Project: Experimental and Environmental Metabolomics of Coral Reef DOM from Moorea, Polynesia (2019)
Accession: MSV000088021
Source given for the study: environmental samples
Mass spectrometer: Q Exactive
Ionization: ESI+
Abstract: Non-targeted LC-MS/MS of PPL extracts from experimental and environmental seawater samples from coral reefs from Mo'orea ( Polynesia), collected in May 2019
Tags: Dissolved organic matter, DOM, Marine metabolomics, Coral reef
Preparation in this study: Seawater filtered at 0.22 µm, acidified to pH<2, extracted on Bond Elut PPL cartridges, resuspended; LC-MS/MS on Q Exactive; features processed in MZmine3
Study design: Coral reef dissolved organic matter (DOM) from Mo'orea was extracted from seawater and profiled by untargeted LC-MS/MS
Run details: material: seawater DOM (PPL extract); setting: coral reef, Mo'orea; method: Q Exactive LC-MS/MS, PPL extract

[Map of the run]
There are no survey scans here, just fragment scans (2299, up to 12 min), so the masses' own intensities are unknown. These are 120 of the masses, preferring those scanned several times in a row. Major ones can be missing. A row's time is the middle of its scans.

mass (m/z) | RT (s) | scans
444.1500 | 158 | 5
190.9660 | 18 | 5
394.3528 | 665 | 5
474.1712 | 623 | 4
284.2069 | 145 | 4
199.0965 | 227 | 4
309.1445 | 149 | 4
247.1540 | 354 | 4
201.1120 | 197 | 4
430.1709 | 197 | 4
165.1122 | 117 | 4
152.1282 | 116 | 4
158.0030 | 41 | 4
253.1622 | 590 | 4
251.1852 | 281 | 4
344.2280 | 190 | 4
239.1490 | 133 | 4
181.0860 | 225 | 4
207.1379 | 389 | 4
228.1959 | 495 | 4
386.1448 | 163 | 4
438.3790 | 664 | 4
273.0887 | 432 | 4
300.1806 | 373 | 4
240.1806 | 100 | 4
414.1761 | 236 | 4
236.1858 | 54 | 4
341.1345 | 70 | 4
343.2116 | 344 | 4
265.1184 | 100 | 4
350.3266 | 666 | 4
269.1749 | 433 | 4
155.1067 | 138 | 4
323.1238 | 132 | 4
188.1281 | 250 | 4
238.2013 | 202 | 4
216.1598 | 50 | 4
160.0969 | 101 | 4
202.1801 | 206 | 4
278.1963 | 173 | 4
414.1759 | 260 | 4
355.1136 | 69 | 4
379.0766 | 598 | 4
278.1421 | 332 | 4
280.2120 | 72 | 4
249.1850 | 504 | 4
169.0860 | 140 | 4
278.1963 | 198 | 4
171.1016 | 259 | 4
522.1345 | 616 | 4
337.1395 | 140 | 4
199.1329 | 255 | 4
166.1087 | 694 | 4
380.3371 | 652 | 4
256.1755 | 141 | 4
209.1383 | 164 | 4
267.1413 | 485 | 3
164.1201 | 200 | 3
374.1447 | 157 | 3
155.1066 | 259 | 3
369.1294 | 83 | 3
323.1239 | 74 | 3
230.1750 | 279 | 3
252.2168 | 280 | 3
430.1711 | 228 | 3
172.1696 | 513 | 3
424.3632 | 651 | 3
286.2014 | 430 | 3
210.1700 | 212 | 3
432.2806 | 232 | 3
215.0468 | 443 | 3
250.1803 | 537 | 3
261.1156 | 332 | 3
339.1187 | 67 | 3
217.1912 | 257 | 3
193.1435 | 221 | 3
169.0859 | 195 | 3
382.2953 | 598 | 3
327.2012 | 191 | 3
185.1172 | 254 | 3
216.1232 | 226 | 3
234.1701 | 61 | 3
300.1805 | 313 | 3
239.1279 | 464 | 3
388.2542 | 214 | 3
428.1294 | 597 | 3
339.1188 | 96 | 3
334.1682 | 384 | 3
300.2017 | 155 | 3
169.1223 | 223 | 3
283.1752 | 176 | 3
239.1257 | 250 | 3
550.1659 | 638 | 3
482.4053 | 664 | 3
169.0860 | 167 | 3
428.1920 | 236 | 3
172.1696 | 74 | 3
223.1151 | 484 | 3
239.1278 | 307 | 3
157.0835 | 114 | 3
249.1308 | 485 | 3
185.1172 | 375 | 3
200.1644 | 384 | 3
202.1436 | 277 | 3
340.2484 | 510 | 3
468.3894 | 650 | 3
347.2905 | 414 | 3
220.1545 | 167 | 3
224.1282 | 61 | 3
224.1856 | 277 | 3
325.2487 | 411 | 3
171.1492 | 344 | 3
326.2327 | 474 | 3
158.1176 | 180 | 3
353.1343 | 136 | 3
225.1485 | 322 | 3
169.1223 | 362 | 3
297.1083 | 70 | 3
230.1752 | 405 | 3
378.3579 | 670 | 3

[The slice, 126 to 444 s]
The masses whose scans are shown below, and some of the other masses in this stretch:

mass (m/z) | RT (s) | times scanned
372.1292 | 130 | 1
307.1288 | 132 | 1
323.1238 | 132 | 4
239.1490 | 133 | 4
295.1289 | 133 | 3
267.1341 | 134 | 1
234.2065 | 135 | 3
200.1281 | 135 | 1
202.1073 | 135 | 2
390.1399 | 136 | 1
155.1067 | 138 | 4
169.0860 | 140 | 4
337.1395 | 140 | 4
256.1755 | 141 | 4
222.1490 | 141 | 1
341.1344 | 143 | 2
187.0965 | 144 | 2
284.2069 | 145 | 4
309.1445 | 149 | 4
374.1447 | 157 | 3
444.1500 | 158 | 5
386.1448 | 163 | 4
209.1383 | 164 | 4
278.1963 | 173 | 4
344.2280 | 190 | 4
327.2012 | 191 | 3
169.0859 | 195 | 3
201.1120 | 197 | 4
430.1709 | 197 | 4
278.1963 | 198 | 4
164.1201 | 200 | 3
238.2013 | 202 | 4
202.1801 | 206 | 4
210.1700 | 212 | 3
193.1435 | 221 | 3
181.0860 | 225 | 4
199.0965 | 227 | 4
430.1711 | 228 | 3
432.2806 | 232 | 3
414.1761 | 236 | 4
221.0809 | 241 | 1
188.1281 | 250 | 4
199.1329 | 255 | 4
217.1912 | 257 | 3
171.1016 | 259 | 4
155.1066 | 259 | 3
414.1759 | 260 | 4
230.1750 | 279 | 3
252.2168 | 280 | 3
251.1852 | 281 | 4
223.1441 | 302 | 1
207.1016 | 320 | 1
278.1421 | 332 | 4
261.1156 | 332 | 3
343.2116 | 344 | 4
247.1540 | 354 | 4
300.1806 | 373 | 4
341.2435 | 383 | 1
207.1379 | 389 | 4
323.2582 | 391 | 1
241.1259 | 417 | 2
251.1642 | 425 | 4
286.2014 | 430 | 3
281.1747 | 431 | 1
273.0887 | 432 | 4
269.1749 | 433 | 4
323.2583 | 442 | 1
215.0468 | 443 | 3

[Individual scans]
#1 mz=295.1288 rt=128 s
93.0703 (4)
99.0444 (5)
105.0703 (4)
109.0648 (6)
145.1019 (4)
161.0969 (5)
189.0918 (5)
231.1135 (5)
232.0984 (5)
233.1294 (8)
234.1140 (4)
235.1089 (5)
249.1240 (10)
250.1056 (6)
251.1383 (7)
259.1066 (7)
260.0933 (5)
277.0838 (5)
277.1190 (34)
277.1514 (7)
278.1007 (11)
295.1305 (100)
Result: The ion is C14H19N2O5+.
Peak assignments:
  m/z 93.0703 C7H9+
  m/z 99.0444 C5H7O2+ (C9H12N2O3 lost)
  m/z 105.0703 C8H9+ (C6H10N2O5 lost)
  m/z 109.0648 C7H9O+ (C7H10N2O4 lost)
  m/z 145.1019 C11H13+ (C3H6N2O5 lost)
  m/z 161.0969 C11H13O+ (C3H6N2O4 lost)
  m/z 189.0918 C12H13O2+ (C2H6N2O3 lost)
  m/z 231.1135 C13H15N2O2+ (CH2O2 + H2O lost)
  m/z 233.1294 C13H17N2O2+ (CH2O3 lost)
  m/z 249.1240 C13H17N2O3+ (CH2O2 lost)
  m/z 251.1383 C13H19N2O3+ (CO2 lost)
  m/z 277.1190 C14H17N2O4+ (H2O lost)
  m/z 295.1305 C14H19N2O5+ precursor

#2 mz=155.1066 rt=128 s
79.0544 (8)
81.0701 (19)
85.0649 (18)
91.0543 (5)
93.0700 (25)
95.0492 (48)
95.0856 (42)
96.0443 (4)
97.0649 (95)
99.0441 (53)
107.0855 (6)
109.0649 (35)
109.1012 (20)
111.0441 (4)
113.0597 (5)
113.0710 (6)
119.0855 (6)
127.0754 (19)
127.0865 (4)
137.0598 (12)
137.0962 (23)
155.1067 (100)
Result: The ion is C9H15O2+.
Peak assignments:
  m/z 79.0544 C6H7+ (C3H8O2 lost)
  m/z 81.0701 C6H9+ (C3H6O2 lost)
  m/z 85.0649 C5H9O+ (C4H6O lost)
  m/z 91.0543 C7H7+
  m/z 93.0700 C7H9+ (C2H6O2 lost)
  m/z 95.0492 C6H7O+ (C3H8O lost)
  m/z 95.0856 C7H11+ (C2H4O2 lost)
  m/z 97.0649 C6H9O+ (C3H6O lost)
  m/z 99.0441 C5H7O2+ (C4H8 lost)
  m/z 107.0855 C8H11+ (CH4O2 lost)
  m/z 109.0649 C7H9O+ (C2H6O lost)
  m/z 109.1012 C8H13+ (CH2O2 lost)
  m/z 111.0441 C6H7O2+ (C3H8 lost)
  m/z 113.0597 C6H9O2+ (C3H6 lost)
  m/z 119.0855 C9H11+ (2 H2O lost)
  m/z 127.0754 C7H11O2+ (C2H4 lost)
  m/z 137.0962 C9H13O+ (H2O lost)
  m/z 155.1067 C9H15O2+ precursor

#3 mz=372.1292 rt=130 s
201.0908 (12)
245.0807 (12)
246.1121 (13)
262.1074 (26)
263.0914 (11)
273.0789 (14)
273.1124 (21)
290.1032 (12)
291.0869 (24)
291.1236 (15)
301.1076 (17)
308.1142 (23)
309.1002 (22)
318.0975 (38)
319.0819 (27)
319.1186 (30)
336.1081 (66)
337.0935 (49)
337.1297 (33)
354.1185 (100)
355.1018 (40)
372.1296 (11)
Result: The ion is C16H22NO9+.
Peak assignments:
  m/z 201.0908 C13H13O2+ (C3H9NO7 lost)
  m/z 245.0807 C14H13O4+
  m/z 246.1121 C14H16NO3+ (C2H6O6 lost)
  m/z 262.1074 C14H16NO4+ (C2H6O5 lost)
  m/z 263.0914 C14H15O5+ (C2H7NO4 lost)
  m/z 290.1032 C15H16NO5+
  m/z 291.0869 C15H15O6+
  m/z 318.0975 C16H16NO6+ (3 H2O lost)
  m/z 319.0819 C16H15O7+ (2 H2O + NH3 lost)
  m/z 336.1081 C16H18NO7+ (2 H2O lost)
  m/z 354.1185 C16H20NO8+ (H2O lost)
  m/z 355.1018 C16H19O9+ (NH3 lost)
  m/z 372.1296 C16H22NO9+ precursor

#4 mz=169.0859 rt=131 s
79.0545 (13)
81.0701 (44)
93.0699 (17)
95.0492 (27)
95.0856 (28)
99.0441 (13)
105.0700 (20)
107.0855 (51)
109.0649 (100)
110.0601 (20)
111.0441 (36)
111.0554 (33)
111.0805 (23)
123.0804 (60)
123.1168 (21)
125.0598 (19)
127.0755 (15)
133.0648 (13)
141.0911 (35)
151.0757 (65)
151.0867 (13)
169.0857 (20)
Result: The ion is C9H13O3+.
Candidates for C9H12O3 [M+H]+, with the chance of each:
  3-methyl-2-(3-oxobutyl)-2H-furan-5-one, CC(=O)CCC1OC(=O)C=C1C (0.18)
  Epoxyoxophorone, CC1(C)CC(=O)C2OC2(C)C1=O (0.04)
  2-(3-oxobutyl)cyclopentane-1,3-dione, CC(=O)CCC1C(=O)CCC1=O (0.03)
  CC(=O)CCC1=C(C)COC1=O (in silico) (0.03)
  none of these (0.72)
Peak assignments:
  m/z 79.0545 C6H7+ (C3H6O3 lost)
  m/z 81.0701 C6H9+ (C3H4O3 lost)
  m/z 93.0699 C7H9+ (C2H4O3 lost)
  m/z 95.0492 C6H7O+ (C3H6O2 lost)
  m/z 95.0856 C7H11+ (C2H2O3 lost)
  m/z 99.0441 C5H7O2+ (C4H6O lost)
  m/z 105.0700 C8H9+ (CH2O2 + H2O lost)
  m/z 107.0855 C8H11+ (CH2O3 lost)
  m/z 109.0649 C7H9O+ (C2H4O2 lost)
  m/z 111.0441 C6H7O2+ (C3H6O lost)
  m/z 111.0805 C7H11O+ (C2H2O2 lost)
  m/z 125.0598 C7H9O2+ (C2H4O lost)
  m/z 127.0755 C7H11O2+ (C2H2O lost)
  m/z 133.0648 C9H9O+ (2 H2O lost)
  m/z 141.0911 C8H13O2+ (CO lost)
  m/z 151.0757 C9H11O2+ (H2O lost)
  m/z 169.0857 C9H13O3+ precursor

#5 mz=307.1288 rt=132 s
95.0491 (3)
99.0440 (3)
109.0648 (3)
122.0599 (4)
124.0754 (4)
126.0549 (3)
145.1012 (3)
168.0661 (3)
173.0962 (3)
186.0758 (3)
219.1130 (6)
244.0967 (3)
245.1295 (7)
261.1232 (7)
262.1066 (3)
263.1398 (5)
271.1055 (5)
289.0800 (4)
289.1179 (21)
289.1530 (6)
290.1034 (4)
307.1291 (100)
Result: The ion is C15H19N2O5+.
Peak assignments:
  m/z 95.0491 C6H7O+
  m/z 99.0440 C5H7O2+
  m/z 109.0648 C7H9O+ (C8H10N2O4 lost)
  m/z 122.0599 C7H8NO+ (C8H11NO4 lost)
  m/z 124.0754 C7H10NO+ (C8H9NO4 lost)
  m/z 126.0549 C6H8NO2+ (C9H11NO3 lost)
  m/z 145.1012 C11H13+ (C4H6N2O5 lost)
  m/z 168.0661 C8H10NO3+ (C7H9NO2 lost)
  m/z 173.0962 C12H13O+ (C3H6N2O4 lost)
  m/z 186.0758 C8H12NO4+ (C7H7NO lost)
  m/z 219.1130 C12H15N2O2+ (C3H4O3 lost)
  m/z 244.0967 C14H14NO3+ (CH5NO2 lost)
  m/z 245.1295 C14H17N2O2+ (CH2O3 lost)
  m/z 261.1232 C14H17N2O3+ (CH2O2 lost)
  m/z 262.1066 C14H16NO4+ (CH3NO lost)
  m/z 263.1398 C14H19N2O3+ (CO2 lost)
  m/z 289.1179 C15H17N2O4+ (H2O lost)
  m/z 290.1034 C15H16NO5+ (NH3 lost)
  m/z 307.1291 C15H19N2O5+ precursor

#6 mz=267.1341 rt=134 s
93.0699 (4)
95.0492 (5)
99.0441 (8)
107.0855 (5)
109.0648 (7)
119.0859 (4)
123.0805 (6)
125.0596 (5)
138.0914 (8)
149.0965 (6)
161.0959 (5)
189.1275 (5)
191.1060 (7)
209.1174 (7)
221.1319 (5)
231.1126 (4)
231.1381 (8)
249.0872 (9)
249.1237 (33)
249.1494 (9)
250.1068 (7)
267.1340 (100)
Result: Tentative composition C13H19N2O4+.
Peak assignments:
  m/z 93.0699 C7H9+ (C6H10N2O4 lost)
  m/z 95.0492 C6H7O+ (C7H12N2O3 lost)
  m/z 99.0441 C5H7O2+ (C8H12N2O2 lost)
  m/z 107.0855 C8H11+ (C5H8N2O4 lost)
  m/z 109.0648 C7H9O+ (C6H10N2O3 lost)
  m/z 119.0859 C9H11+ (C4H8N2O4 lost)
  m/z 125.0596 C7H9O2+ (C6H10N2O2 lost)
  m/z 138.0914 C8H12NO+ (C5H7NO3 lost)
  m/z 149.0965 C10H13O+ (C3H6N2O3 lost)
  m/z 161.0959 C11H13O+ (C2H6N2O3 lost)
  m/z 191.1060 C12H15O2+ (CH4N2O2 lost)
  m/z 209.1174 C12H17O3+ (CH2N2O lost)
  m/z 231.1126 C13H15N2O2+ (2 H2O lost)
  m/z 249.1237 C13H17N2O3+ (H2O lost)
  m/z 250.1068 C13H16NO4+ (NH3 lost)
  m/z 267.1340 C13H19N2O4+ precursor

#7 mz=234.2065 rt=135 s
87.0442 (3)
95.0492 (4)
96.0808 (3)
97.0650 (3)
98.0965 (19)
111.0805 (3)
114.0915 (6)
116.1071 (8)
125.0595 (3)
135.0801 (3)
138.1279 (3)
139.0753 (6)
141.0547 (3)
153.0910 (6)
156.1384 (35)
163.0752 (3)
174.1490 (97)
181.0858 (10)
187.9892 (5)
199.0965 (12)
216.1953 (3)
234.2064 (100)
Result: C12H28NO3+; most likely C12H27NO3 as [M+H]+. No structure assigned. Likely class: Organooxygen compounds.
Peak assignments:
  m/z 95.0492 C6H7O+
  m/z 98.0965 C6H12N+
  m/z 114.0915 C6H12NO+
  m/z 116.1071 C6H14NO+ (C6H14O2 lost)
  m/z 156.1384 C9H18NO+
  m/z 174.1490 C9H20NO2+ (C3H8O lost)
  m/z 234.2064 C12H28NO3+ precursor

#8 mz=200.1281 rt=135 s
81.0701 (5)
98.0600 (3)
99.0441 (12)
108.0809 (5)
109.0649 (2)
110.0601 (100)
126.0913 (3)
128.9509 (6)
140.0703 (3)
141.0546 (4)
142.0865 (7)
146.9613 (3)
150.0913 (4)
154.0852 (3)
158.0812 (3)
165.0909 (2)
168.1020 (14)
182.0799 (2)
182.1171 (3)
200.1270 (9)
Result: The ion is C10H18NO3+.
Peak assignments:
  m/z 81.0701 C6H9+ (C4H9NO3 lost)
  m/z 99.0441 C5H7O2+ (C5H11NO lost)
  m/z 108.0809 C7H10N+ (C3H8O3 lost)
  m/z 110.0601 C6H8NO+ (C4H10O2 lost)
  m/z 142.0865 C7H12NO2+ (C3H6O lost)
  m/z 150.0913 C9H12NO+
  m/z 168.1020 C9H14NO2+ (CH4O lost)
  m/z 200.1270 C10H18NO3+ precursor

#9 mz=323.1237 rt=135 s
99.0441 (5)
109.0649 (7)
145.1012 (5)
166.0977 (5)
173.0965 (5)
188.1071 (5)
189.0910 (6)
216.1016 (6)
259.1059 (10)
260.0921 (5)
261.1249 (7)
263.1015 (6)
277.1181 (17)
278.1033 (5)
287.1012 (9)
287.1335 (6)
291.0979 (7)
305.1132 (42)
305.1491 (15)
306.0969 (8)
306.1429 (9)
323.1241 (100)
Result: The ion is C15H19N2O6+.
Peak assignments:
  m/z 99.0441 C5H7O2+
  m/z 109.0649 C7H9O+
  m/z 145.1012 C11H13+ (C4H6N2O6 lost)
  m/z 173.0965 C12H13O+ (C3H6N2O5 lost)
  m/z 188.1071 C12H14NO+ (C3H5NO5 lost)
  m/z 189.0910 C12H13O2+ (C3H6N2O4 lost)
  m/z 216.1016 C13H14NO2+ (C2H5NO4 lost)
  m/z 259.1059 C11H17NO6+•
  m/z 260.0921 C14H14NO4+ (CH5NO2 lost)
  m/z 277.1181 C14H17N2O4+ (CH2O2 lost)
  m/z 278.1033 C14H16NO5+ (CH3NO lost)
  m/z 291.0979 C14H15N2O5+ (CH4O lost)
  m/z 305.1132 C15H17N2O5+ (H2O lost)
  m/z 306.0969 C15H16NO6+ (NH3 lost)
  m/z 323.1241 C15H19N2O6+ precursor

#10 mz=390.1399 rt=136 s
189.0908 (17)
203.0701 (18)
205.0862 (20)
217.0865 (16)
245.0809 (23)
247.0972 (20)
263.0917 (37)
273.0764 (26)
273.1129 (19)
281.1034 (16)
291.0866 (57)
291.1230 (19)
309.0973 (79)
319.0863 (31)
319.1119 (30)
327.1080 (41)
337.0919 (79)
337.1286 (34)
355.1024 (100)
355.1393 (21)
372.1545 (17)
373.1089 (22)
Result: C16H24NO10+; most likely C16H20O10 as [M+NH4]+. No structure assigned.
Peak assignments:
  m/z 189.0908 C12H13O2+
  m/z 203.0701 C12H11O3+
  m/z 205.0862 C12H13O3+ (C4H11NO7 lost)
  m/z 217.0865 C13H13O3+
  m/z 245.0809 C14H13O4+
  m/z 247.0972 C14H15O4+
  m/z 263.0917 C14H15O5+
  m/z 273.0764 C15H13O5+
  m/z 291.0866 C15H15O6+
  m/z 309.0973 C15H17O7+
  m/z 327.1080 C15H19O8+ (CH5NO2 lost)
  m/z 337.0919 C16H17O8+ (2 H2O + NH3 lost)
  m/z 355.1024 C16H19O9+ (H2O + NH3 lost)

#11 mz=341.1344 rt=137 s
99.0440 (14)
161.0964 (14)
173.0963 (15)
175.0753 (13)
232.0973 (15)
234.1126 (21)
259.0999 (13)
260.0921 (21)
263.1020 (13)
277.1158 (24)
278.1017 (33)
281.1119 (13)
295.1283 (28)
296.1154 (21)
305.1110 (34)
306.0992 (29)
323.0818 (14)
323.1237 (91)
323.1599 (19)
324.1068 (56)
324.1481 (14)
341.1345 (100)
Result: The ion is C15H21N2O7+.
Peak assignments:
  m/z 99.0440 C5H7O2+
  m/z 161.0964 C11H13O+ (C4H8N2O6 lost)
  m/z 173.0963 C12H13O+ (C3H8N2O6 lost)
  m/z 175.0753 C11H11O2+ (C4H10N2O5 lost)
  m/z 232.0973 C13H14NO3+ (C2H7NO4 lost)
  m/z 234.1126 C13H16NO3+ (C2H5NO4 lost)
  m/z 260.0921 C14H14NO4+
  m/z 263.1020 C13H15N2O4+ (C2H6O3 lost)
  m/z 278.1017 C14H16NO5+ (CH5NO2 lost)
  m/z 295.1283 C14H19N2O5+ (CH2O2 lost)
  m/z 323.1237 C15H19N2O6+ (H2O lost)
  m/z 341.1345 C15H21N2O7+ precursor

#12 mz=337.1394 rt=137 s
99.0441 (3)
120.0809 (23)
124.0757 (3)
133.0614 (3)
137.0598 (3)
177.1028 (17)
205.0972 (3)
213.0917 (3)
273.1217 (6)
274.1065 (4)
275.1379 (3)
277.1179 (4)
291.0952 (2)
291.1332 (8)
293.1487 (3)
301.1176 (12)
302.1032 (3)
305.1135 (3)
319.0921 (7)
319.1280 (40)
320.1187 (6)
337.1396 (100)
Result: The ion is C16H21N2O6+.
Peak assignments:
  m/z 99.0441 C5H7O2+
  m/z 120.0809 C8H10N+
  m/z 124.0757 C7H10NO+
  m/z 133.0614 C4H9N2O3+
  m/z 137.0598 C8H9O2+
  m/z 177.1028 C10H13N2O+ (C6H8O5 lost)
  m/z 205.0972 C11H13N2O2+ (C5H8O4 lost)
  m/z 213.0917 C14H13O2+ (C2H8N2O4 lost)
  m/z 273.1217 C12H19NO6+•
  m/z 277.1179 C14H17N2O4+ (C2H4O2 lost)
  m/z 291.1332 C15H19N2O4+ (CH2O2 lost)
  m/z 293.1487 C15H21N2O4+ (CO2 lost)
  m/z 301.1176 C16H17N2O4+ (2 H2O lost)
  m/z 302.1032 C16H16NO5+ (H2O + NH3 lost)
  m/z 305.1135 C15H17N2O5+ (CH4O lost)
  m/z 319.1280 C16H19N2O5+ (H2O lost)
  m/z 337.1396 C16H21N2O6+ precursor

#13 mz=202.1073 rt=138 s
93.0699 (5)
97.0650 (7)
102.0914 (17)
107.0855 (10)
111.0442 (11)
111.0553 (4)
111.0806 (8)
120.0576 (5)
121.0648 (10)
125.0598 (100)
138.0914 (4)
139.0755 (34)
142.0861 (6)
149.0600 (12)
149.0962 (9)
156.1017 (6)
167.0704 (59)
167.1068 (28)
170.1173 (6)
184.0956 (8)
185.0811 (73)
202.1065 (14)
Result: The ion is C9H16NO4+.
Peak assignments:
  m/z 93.0699 C7H9+ (C2H7NO4 lost)
  m/z 97.0650 C6H9O+ (C3H7NO3 lost)
  m/z 107.0855 C8H11+ (CH5NO4 lost)
  m/z 111.0442 C6H7O2+ (C3H9NO2 lost)
  m/z 111.0806 C7H11O+ (C2H5NO3 lost)
  m/z 121.0648 C8H9O+
  m/z 125.0598 C7H9O2+ (C2H7NO2 lost)
  m/z 139.0755 C8H11O2+ (CH5NO2 lost)
  m/z 149.0600 C9H9O2+ (2 H2O + NH3 lost)
  m/z 156.1017 C8H14NO2+ (CH2O2 lost)
  m/z 167.0704 C9H11O3+ (H2O + NH3 lost)
  m/z 185.0811 C9H13O4+ (NH3 lost)
  m/z 202.1065 C9H16NO4+ precursor

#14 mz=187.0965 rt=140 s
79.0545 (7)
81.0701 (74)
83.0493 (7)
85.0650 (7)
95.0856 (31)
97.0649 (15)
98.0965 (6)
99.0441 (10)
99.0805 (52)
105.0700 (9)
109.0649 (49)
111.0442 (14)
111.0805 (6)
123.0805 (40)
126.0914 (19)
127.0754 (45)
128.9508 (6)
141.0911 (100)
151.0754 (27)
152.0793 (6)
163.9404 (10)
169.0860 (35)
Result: The ion is C9H15O4+.
Peak assignments:
  m/z 79.0545 C6H7+ (C3H8O4 lost)
  m/z 81.0701 C6H9+ (C3H6O4 lost)
  m/z 83.0493 C5H7O+ (C4H8O3 lost)
  m/z 85.0650 C5H9O+ (C4H6O3 lost)
  m/z 95.0856 C7H11+ (C2H4O4 lost)
  m/z 97.0649 C6H9O+ (C3H6O3 lost)
  m/z 99.0441 C5H7O2+ (C4H8O2 lost)
  m/z 99.0805 C6H11O+ (C3H4O3 lost)
  m/z 105.0700 C8H9+
  m/z 109.0649 C7H9O+ (C2H6O3 lost)
  m/z 111.0442 C6H7O2+ (C3H8O2 lost)
  m/z 111.0805 C7H11O+ (C2H4O3 lost)
  m/z 127.0754 C7H11O2+ (C2H4O2 lost)
  m/z 141.0911 C8H13O2+ (CH2O2 lost)
  m/z 151.0754 C9H11O2+ (2 H2O lost)
  m/z 169.0860 C9H13O3+ (H2O lost)

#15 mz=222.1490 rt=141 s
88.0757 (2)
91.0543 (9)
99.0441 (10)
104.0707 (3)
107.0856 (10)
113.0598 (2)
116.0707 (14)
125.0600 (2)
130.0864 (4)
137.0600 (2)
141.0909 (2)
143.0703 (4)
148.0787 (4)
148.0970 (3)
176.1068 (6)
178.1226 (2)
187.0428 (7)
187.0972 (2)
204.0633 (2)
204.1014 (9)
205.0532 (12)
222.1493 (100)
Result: The ion is C13H20NO2+.
Peak assignments:
  m/z 88.0757 C4H10NO+ (C9H10O lost)
  m/z 91.0543 C7H7+ (C6H13NO2 lost)
  m/z 99.0441 C5H7O2+ (C8H13N lost)
  m/z 104.0707 C4H10NO2+ (C9H10 lost)
  m/z 107.0856 C8H11+ (C5H9NO2 lost)
  m/z 113.0598 C6H9O2+ (C7H11N lost)
  m/z 116.0707 C5H10NO2+ (C8H10 lost)
  m/z 125.0600 C7H9O2+ (C6H11N lost)
  m/z 130.0864 C6H12NO2+ (C7H8 lost)
  m/z 137.0600 C8H9O2+ (C5H11N lost)
  m/z 141.0909 C8H13O2+ (C5H7N lost)
  m/z 176.1068 C11H14NO+ (C2H6O lost)
  m/z 178.1226 C11H16NO+ (C2H4O lost)
  m/z 222.1493 C13H20NO2+ precursor

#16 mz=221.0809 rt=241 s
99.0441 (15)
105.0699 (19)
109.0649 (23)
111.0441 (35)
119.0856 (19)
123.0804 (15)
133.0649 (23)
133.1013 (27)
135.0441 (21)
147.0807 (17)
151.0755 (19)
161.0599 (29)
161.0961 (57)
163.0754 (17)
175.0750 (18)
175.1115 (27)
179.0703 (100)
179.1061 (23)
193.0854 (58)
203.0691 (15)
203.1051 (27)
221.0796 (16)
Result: The ion is C12H13O4+.
Peak assignments:
  m/z 99.0441 C5H7O2+ (C7H6O2 lost)
  m/z 105.0699 C8H9+ (C4H4O4 lost)
  m/z 109.0649 C7H9O+ (C5H4O3 lost)
  m/z 111.0441 C6H7O2+ (C6H6O2 lost)
  m/z 119.0856 C9H11+ (C3H2O4 lost)
  m/z 133.0649 C9H9O+ (C3H4O3 lost)
  m/z 135.0441 C8H7O2+ (C4H6O2 lost)
  m/z 147.0807 C10H11O+ (C2H2O3 lost)
  m/z 151.0755 C9H11O2+ (C3H2O2 lost)
  m/z 161.0599 C10H9O2+ (C2H4O2 lost)
  m/z 163.0754 C10H11O2+ (C2H2O2 lost)
  m/z 175.0750 C11H11O2+ (CH2O2 lost)
  m/z 179.0703 C10H11O3+ (C2H2O lost)
  m/z 193.0854 C11H13O3+ (CO lost)
  m/z 221.0796 C12H13O4+ precursor

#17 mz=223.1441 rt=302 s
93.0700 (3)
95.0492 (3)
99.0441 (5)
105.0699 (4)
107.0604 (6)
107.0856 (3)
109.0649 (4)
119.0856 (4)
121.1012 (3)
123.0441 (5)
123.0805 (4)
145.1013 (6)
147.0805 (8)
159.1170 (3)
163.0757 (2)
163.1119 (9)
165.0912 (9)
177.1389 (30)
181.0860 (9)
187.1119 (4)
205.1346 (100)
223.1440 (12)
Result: The ion is C12H19N2O2+.
Peak assignments:
  m/z 99.0441 C5H7O2+ (C7H12N2 lost)
  m/z 105.0699 C8H9+ (C4H10N2O2 lost)
  m/z 107.0604 C6H7N2+ (C6H12O2 lost)
  m/z 123.0441 C7H7O2+ (C5H12N2 lost)
  m/z 145.1013 C11H13+ (CH6N2O2 lost)
  m/z 147.0805 C10H11O+ (C2H8N2O lost)
  m/z 163.1119 C11H15O+ (CH4N2O lost)
  m/z 165.0912 C10H13O2+ (C2H6N2 lost)
  m/z 177.1389 C11H17N2+ (CH2O2 lost)
  m/z 205.1346 C12H17N2O+ (H2O lost)
  m/z 223.1440 C12H19N2O2+ precursor

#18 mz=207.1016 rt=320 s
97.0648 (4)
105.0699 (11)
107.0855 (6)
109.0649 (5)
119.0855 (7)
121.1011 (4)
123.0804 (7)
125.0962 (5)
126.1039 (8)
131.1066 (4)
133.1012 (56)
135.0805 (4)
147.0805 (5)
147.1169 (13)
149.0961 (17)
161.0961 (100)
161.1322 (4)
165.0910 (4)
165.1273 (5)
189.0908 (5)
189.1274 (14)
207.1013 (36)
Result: Level 3: related to the [M+H]+ ion of 2-(hydroxymethyl)benzoic acid, O=C(O)c1ccccc1CO, with +C4H6 (+54.0470 Da). 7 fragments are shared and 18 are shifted. That gives C12H14O3 ([M+H]+). The scaffold is a hypothesis.
Peak assignments:
  m/z 97.0648 C6H9O+ (C6H6O2 lost)
  m/z 107.0855 C8H11+ (C4H4O3 lost)
  m/z 109.0649 C7H9O+ (C5H6O2 lost)
  m/z 119.0855 C9H11+ (C3H4O3 lost)
  m/z 125.0962 C8H13O+ (C4H2O2 lost)
  m/z 135.0805 C9H11O+ (C3H4O2 lost)
  m/z 147.0805 C10H11O+ (C2H4O2 lost)
  m/z 149.0961 C10H13O+ (C2H2O2 lost)
  m/z 161.0961 C11H13O+ (CH2O2 lost)
  m/z 165.0910 C10H13O2+ (C2H2O lost)
  m/z 189.0908 C12H13O2+ (H2O lost)
  m/z 207.1013 C12H15O3+ precursor

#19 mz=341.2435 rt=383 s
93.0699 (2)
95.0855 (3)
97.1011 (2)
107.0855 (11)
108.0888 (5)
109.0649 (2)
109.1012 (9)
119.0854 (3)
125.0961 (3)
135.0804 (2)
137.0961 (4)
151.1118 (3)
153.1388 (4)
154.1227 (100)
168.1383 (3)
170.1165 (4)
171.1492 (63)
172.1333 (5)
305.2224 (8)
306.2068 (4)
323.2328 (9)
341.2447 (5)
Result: C18H33N2O4+; most likely C18H32N2O4 as [M+H]+. No structure assigned.
Peak assignments:
  m/z 107.0855 C8H11+
  m/z 109.1012 C8H13+
  m/z 137.0961 C9H13O+
  m/z 154.1227 C9H16NO+ (C9H17NO3 lost)
  m/z 171.1492 C9H19N2O+ (C9H14O3 lost)
  m/z 172.1333 C9H18NO2+ (C9H15NO2 lost)
  m/z 305.2224 C18H29N2O2+ (2 H2O lost)
  m/z 323.2328 C18H31N2O3+ (H2O lost)
  m/z 341.2447 C18H33N2O4+ precursor

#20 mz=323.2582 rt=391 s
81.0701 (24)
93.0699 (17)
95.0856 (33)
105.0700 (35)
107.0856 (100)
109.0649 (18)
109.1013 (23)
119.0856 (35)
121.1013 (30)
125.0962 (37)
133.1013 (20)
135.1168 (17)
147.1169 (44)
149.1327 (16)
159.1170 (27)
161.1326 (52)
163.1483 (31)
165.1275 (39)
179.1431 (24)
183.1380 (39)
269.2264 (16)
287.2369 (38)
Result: The ion is C20H35O3+.
Peak assignments:
  m/z 81.0701 C6H9+
  m/z 93.0699 C7H9+
  m/z 95.0856 C7H11+
  m/z 105.0700 C8H9+
  m/z 107.0856 C8H11+
  m/z 109.0649 C7H9O+
  m/z 109.1013 C8H13+
  m/z 119.0856 C9H11+
  m/z 125.0962 C8H13O+ (C12H22O2 lost)
  m/z 135.1168 C10H15+ (C10H20O3 lost)
  m/z 147.1169 C11H15+ (C9H20O3 lost)
  m/z 149.1327 C11H17+ (C9H18O3 lost)
  m/z 159.1170 C12H15+
  m/z 161.1326 C12H17+ (C8H18O3 lost)
  m/z 163.1483 C12H19+ (C8H16O3 lost)
  m/z 165.1275 C11H17O+ (C9H18O2 lost)
  m/z 179.1431 C12H19O+ (C8H16O2 lost)
  m/z 183.1380 C11H19O2+ (C9H16O lost)
  m/z 269.2264 C20H29+ (3 H2O lost)
  m/z 287.2369 C20H31O+ (2 H2O lost)

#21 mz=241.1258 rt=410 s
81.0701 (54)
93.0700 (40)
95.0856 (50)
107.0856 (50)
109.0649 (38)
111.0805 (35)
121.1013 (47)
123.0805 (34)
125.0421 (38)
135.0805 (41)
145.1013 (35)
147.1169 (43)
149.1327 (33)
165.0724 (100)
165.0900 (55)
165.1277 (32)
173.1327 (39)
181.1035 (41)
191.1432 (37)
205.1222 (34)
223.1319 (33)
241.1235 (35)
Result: Tentative composition C13H21O2S+.
Peak assignments:
  m/z 81.0701 C6H9+ (C7H12O2S lost)
  m/z 93.0700 C7H9+ (C6H12O2S lost)
  m/z 95.0856 C7H11+ (C6H10O2S lost)
  m/z 107.0856 C8H11+ (C5H10O2S lost)
  m/z 109.0649 C7H9O+ (C6H12OS lost)
  m/z 111.0805 C7H11O+ (C6H10OS lost)
  m/z 125.0421 C7H9S+ (C6H12O2 lost)
  m/z 135.0805 C9H11O+ (C4H10OS lost)
  m/z 145.1013 C11H13+
  m/z 147.1169 C11H15+ (C2H6O2S lost)
  m/z 149.1327 C11H17+ (C2H4O2S lost)
  m/z 165.0724 C10H13S+ (C3H8O2 lost)
  m/z 165.1277 C11H17O+ (C2H4OS lost)
  m/z 173.1327 C13H17+
  m/z 191.1432 C13H19O+ (H2OS lost)
  m/z 205.1222 C13H17O2+
  m/z 241.1235 C13H21O2S+ precursor

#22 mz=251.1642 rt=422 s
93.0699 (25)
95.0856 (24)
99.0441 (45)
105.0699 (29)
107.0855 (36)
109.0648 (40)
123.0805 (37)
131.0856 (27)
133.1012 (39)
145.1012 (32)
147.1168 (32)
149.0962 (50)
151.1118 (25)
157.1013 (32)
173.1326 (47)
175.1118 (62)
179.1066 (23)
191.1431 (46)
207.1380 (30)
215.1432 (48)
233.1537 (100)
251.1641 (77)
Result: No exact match. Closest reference: artemisinin, CC1CCC2C(C)C(=O)OC3OC4(C)CCC1C32OO4 ([M+H-H2O]+ 265.1434), shifted by -13.9793 (+H2 -O). 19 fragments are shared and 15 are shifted. That gives C15H23O3+. The link is tentative.
Peak assignments:
  m/z 93.0699 C7H9+ (C8H14O3 lost)
  m/z 95.0856 C7H11+ (C8H12O3 lost)
  m/z 99.0441 C5H7O2+ (C10H16O lost)
  m/z 105.0699 C8H9+ (C7H14O3 lost)
  m/z 107.0855 C8H11+ (C7H12O3 lost)
  m/z 109.0648 C7H9O+ (C8H14O2 lost)
  m/z 131.0856 C10H11+ (C5H12O3 lost)
  m/z 145.1012 C11H13+ (C4H10O3 lost)
  m/z 147.1168 C11H15+ (C4H8O3 lost)
  m/z 149.0962 C10H13O+ (C5H10O2 lost)
  m/z 151.1118 C10H15O+ (C5H8O2 lost)
  m/z 173.1326 C13H17+ (C2H6O3 lost)
  m/z 175.1118 C12H15O+ (C3H8O2 lost)
  m/z 179.1066 C11H15O2+ (C4H8O lost)
  m/z 191.1431 C13H19O+ (C2H4O2 lost)
  m/z 215.1432 C15H19O+ (2 H2O lost)
  m/z 233.1537 C15H21O2+ (H2O lost)
  m/z 251.1641 C15H23O3+ precursor

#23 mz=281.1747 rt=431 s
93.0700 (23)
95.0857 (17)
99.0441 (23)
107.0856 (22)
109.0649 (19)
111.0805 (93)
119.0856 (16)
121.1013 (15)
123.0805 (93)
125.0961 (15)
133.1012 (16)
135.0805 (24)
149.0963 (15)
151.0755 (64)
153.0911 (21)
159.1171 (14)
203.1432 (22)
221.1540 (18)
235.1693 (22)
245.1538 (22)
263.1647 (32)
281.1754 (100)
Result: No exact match. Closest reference: Dihydroartemisinin, CC1CCC2C(C)C(O)OC3OC4(C)CCC1C32OO4 ([M+H-H2O]+ 267.1591), shifted by +14.0157 (+CH2). (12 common, 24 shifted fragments) Ion formula C16H25O4+. The formula is firmer than the structure.
Peak assignments:
  m/z 93.0700 C7H9+ (C9H16O4 lost)
  m/z 95.0857 C7H11+ (C9H14O4 lost)
  m/z 107.0856 C8H11+ (C8H14O4 lost)
  m/z 109.0649 C7H9O+ (C9H16O3 lost)
  m/z 111.0805 C7H11O+ (C9H14O3 lost)
  m/z 119.0856 C9H11+ (C7H14O4 lost)
  m/z 125.0961 C8H13O+ (C8H12O3 lost)
  m/z 135.0805 C9H11O+ (C7H14O3 lost)
  m/z 149.0963 C10H13O+ (C6H12O3 lost)
  m/z 151.0755 C9H11O2+ (C7H14O2 lost)
  m/z 159.1171 C12H15+ (C4H10O4 lost)
  m/z 203.1432 C14H19O+ (C2H6O3 lost)
  m/z 221.1540 C14H21O2+ (C2H4O2 lost)
  m/z 235.1693 C15H23O2+ (CH2O2 lost)
  m/z 245.1538 C16H21O2+ (2 H2O lost)
  m/z 263.1647 C16H23O3+ (H2O lost)
  m/z 281.1754 C16H25O4+ precursor

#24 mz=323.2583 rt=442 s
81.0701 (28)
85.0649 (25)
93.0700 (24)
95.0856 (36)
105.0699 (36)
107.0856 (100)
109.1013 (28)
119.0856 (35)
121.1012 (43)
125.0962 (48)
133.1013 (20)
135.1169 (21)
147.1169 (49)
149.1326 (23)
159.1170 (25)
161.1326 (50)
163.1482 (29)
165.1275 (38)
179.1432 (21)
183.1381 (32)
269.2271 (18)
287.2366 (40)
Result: The ion is C20H35O3+.
Peak assignments:
  m/z 81.0701 C6H9+
  m/z 85.0649 C5H9O+
  m/z 93.0700 C7H9+
  m/z 95.0856 C7H11+
  m/z 105.0699 C8H9+
  m/z 107.0856 C8H11+
  m/z 109.1013 C8H13+
  m/z 119.0856 C9H11+
  m/z 125.0962 C8H13O+ (C12H22O2 lost)
  m/z 135.1169 C10H15+ (C10H20O3 lost)
  m/z 147.1169 C11H15+ (C9H20O3 lost)
  m/z 149.1326 C11H17+ (C9H18O3 lost)
  m/z 159.1170 C12H15+
  m/z 161.1326 C12H17+ (C8H18O3 lost)
  m/z 163.1482 C12H19+ (C8H16O3 lost)
  m/z 165.1275 C11H17O+ (C9H18O2 lost)
  m/z 179.1432 C12H19O+ (C8H16O2 lost)
  m/z 183.1381 C11H19O2+ (C9H16O lost)
  m/z 269.2271 C20H29+ (3 H2O lost)
  m/z 287.2366 C20H31O+ (2 H2O lost)

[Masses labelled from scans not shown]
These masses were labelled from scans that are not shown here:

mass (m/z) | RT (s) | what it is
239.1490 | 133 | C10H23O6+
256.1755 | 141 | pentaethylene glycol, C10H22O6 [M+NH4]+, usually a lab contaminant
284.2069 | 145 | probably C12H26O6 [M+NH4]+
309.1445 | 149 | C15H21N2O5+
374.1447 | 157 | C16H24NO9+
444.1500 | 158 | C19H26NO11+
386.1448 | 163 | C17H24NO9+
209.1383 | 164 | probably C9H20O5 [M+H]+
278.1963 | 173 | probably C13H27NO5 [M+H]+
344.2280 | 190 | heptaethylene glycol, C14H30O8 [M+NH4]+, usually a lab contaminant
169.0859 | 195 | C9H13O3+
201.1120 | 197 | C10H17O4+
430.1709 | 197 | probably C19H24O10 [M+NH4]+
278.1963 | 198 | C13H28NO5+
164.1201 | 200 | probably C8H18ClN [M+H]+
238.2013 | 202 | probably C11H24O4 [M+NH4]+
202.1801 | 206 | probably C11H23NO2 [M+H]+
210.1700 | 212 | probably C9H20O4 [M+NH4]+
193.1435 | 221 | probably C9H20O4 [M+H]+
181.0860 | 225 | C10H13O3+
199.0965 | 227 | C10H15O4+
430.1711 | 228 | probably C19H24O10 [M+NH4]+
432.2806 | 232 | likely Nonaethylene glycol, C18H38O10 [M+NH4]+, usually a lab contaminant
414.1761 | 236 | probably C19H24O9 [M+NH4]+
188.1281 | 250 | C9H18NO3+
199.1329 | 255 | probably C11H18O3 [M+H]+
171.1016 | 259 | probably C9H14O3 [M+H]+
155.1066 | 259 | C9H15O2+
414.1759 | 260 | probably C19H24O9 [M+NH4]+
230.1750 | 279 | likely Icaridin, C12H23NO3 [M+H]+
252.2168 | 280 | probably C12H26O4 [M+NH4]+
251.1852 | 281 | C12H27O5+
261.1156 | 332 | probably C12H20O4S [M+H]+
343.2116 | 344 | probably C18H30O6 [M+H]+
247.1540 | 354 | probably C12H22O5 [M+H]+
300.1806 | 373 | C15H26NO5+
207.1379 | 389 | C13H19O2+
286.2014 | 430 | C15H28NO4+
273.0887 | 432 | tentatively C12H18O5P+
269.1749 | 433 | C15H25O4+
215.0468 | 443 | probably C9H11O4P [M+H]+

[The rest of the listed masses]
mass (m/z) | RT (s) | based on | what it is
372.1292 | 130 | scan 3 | C16H22NO9+
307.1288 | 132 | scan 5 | C15H19N2O5+
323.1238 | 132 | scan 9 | C15H19N2O6+
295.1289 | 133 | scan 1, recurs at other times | C14H19N2O5+ (perhaps background, or a peak's tail)
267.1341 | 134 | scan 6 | tentatively C13H19N2O4+
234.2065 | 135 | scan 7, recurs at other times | probably C12H27NO3 [M+H]+ (perhaps background, or a peak's tail)
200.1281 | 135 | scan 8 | C10H18NO3+
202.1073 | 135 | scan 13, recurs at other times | C9H16NO4+ (perhaps background, or a peak's tail)
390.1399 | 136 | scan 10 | probably C16H20O10 [M+NH4]+
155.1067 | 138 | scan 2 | C9H15O2+
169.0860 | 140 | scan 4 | C9H13O3+
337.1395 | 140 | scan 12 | C16H21N2O6+
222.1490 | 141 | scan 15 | C13H20NO2+
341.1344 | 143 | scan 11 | C15H21N2O7+
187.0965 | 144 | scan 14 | C9H15O4+
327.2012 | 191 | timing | probably [M+H]+ of the molecule that gives 344.2280 (heptaethylene glycol), usually a lab contaminant
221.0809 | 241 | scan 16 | C12H13O4+
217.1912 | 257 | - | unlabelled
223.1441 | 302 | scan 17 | C12H19N2O2+
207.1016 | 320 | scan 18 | probably C12H14O3 [M+H]+
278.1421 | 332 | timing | probably [M+NH4]+ of the molecule that gives 261.1156 (C12H20O4S)
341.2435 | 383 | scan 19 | probably C18H32N2O4 [M+H]+
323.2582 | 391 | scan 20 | C20H35O3+
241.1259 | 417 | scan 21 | tentatively C13H21O2S+
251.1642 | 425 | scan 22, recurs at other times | C15H23O3+ (perhaps background, or a peak's tail)
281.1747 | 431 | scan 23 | C16H25O4+
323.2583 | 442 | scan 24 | C20H35O3+

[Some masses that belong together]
- At 190 s, 2 masses probably come from one molecule, heptaethylene glycol (C14H30O8), usually a lab contaminant: 344.2280 [M+NH4]+ and 327.2012 [M+H]+.
- At 332 s, 2 masses probably come from one molecule, C12H20O4S: 261.1156 [M+H]+ and 278.1421 [M+NH4]+.